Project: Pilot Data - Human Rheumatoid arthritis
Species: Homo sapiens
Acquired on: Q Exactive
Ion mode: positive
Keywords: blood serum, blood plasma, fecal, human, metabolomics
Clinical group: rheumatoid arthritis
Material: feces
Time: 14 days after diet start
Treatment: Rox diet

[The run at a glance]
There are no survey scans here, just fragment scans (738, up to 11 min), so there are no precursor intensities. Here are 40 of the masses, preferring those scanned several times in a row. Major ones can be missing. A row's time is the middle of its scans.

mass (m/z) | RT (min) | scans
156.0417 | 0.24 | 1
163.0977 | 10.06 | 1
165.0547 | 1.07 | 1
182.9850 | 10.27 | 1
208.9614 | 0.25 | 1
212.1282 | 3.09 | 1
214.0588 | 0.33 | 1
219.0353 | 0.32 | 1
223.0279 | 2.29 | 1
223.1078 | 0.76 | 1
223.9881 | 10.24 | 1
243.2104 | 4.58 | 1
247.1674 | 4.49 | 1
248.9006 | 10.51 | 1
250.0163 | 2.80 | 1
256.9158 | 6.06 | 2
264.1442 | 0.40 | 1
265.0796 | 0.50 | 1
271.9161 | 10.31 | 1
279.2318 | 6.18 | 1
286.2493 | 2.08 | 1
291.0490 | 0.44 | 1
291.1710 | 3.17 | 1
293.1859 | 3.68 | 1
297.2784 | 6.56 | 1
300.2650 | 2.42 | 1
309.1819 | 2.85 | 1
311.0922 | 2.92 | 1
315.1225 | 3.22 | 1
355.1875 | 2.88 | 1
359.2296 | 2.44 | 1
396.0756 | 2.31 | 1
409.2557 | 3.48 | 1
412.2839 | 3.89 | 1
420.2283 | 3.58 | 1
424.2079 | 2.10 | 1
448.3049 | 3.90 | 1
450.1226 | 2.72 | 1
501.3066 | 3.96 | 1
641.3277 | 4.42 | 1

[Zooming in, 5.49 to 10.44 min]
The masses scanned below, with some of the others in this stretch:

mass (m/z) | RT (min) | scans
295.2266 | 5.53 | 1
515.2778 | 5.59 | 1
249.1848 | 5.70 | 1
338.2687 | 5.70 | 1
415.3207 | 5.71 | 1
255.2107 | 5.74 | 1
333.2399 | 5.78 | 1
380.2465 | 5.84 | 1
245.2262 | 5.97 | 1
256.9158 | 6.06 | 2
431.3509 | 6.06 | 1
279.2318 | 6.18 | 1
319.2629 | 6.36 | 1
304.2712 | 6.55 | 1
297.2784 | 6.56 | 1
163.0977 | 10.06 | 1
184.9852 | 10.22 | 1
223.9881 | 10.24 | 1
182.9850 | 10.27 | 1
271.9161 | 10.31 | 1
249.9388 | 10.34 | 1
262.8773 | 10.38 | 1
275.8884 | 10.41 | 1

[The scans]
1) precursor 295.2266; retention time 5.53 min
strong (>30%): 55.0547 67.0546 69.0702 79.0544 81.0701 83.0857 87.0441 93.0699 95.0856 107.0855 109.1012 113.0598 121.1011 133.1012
The ion is C18H31O3+. Confidence 1.00.
Fragment ions: 133.1012 C10H13+; 121.1011 C9H13+; 113.0598 C6H9O2+; 109.1012 C8H13+; 107.0855 C8H11+; 95.0856 C7H11+; 93.0699 C7H9+; 87.0441 C4H7O2+; 83.0857 C6H11+; 81.0701 C6H9+; 79.0544 C6H7+; 69.0702 C5H9+; 67.0546 C5H7+; 55.0547 C4H7+

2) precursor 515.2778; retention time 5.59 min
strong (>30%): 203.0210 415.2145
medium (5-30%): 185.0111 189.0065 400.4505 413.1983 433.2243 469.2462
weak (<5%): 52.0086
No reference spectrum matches. Candidate ion formulas, none certain: C25H43N2O7S+, score 0.12.

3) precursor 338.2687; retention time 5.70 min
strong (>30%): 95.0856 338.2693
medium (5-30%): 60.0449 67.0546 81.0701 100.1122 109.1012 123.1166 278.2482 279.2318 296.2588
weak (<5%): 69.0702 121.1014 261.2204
The ion is C20H36NO3+. Confidence 0.99.
Fragment ions: 338.2693 C20H36NO3+ precursor; 296.2588 C18H34NO2+ (loss of C2H2O); 279.2318 C18H31O2+ (loss of C2H5NO); 278.2482 C18H32NO+ (loss of C2H4O2); 261.2204 C18H29O+ (loss of C2H7NO2); 123.1166 C9H15+; 121.1014 C9H13+; 109.1012 C8H13+; 100.1122 C6H14N+; 95.0856 C7H11+; 81.0701 C6H9+; 69.0702 C5H9+; 67.0546 C5H7+; 60.0449 C2H6NO+

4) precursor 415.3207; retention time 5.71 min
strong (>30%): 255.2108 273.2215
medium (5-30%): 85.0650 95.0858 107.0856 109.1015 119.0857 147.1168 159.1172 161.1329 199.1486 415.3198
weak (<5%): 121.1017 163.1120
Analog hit: Tigogenin | CC1CCC2(OC1)OC1CC3C4CCC5CC(O)CCC5(C)C4CCC3(C)C1C2C | [M+H]+ | delta -2.0157 | -H2. (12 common, 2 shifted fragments) Likely C27H42O3, observed as [M+H]+. The formula is firmer than the structure.
Fragment ions: 415.3198 C27H43O3+ precursor; 273.2215 C19H29O+; 255.2108 C19H27+; 199.1486 C15H19+; 161.1329 C12H17+; 159.1172 C12H15+; 147.1168 C11H15+; 121.1017 C9H13+; 119.0857 C9H11+; 109.1015 C8H13+; 107.0856 C8H11+; 95.0858 C7H11+

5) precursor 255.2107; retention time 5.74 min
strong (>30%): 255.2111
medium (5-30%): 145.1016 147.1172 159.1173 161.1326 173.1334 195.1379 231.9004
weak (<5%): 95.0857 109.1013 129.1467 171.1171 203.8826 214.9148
The ion is C19H27+. Confidence 0.91.
Fragment ions: 255.2111 C19H27+ precursor; 173.1334 C13H17+ (loss of C6H10); 171.1171 C13H15+ (loss of C6H12); 161.1326 C12H17+ (loss of C7H10); 159.1173 C12H15+ (loss of C7H12); 147.1172 C11H15+; 145.1016 C11H13+; 109.1013 C8H13+; 95.0857 C7H11+

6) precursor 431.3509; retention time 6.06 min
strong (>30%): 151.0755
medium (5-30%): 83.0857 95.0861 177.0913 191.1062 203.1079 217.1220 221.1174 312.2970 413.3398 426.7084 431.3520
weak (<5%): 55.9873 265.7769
The ion is C28H47O3+. Confidence 1.00. Class: Prenol lipids.
Fragment ions: 431.3520 C28H47O3+ precursor; 221.1174 C13H17O3+; 217.1220 C14H17O2+; 191.1062 C12H15O2+; 177.0913 C11H13O2+; 151.0755 C9H11O2+; 95.0861 C7H11+; 83.0857 C6H11+

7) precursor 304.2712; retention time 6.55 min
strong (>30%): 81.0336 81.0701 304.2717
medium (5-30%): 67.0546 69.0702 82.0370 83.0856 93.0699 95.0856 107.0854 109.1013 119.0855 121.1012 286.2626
Ion formula probably C21H35O+. The selected precursor is its M+1 isotope peak. Confidence 0.54.

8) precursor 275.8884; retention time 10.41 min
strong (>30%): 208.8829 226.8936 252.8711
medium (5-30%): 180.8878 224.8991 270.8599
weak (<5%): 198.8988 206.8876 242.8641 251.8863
Likely inorganic or metal-containing ion. Confidence 0.80.

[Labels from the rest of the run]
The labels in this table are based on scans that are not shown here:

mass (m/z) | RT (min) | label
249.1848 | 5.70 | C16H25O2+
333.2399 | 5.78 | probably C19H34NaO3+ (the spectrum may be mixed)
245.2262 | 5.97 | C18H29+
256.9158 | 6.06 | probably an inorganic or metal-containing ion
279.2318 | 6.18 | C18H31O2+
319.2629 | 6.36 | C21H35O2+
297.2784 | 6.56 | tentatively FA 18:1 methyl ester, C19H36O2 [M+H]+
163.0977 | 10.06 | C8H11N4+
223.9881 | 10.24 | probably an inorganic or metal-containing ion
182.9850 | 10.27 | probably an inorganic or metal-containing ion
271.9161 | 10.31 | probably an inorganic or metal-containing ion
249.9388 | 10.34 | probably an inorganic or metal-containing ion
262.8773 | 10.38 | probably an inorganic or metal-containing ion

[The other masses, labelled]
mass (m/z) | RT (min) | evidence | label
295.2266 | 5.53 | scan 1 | C18H31O3+
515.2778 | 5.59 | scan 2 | unassigned
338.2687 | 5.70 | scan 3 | C20H36NO3+
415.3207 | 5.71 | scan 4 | probably C27H42O3 [M+H]+
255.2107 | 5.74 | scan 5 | C19H27+
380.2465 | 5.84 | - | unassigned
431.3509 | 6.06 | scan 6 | C28H47O3+
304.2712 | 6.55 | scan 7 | perhaps an isotope peak of C21H35O+
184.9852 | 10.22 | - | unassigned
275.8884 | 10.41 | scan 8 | probably an inorganic or metal-containing ion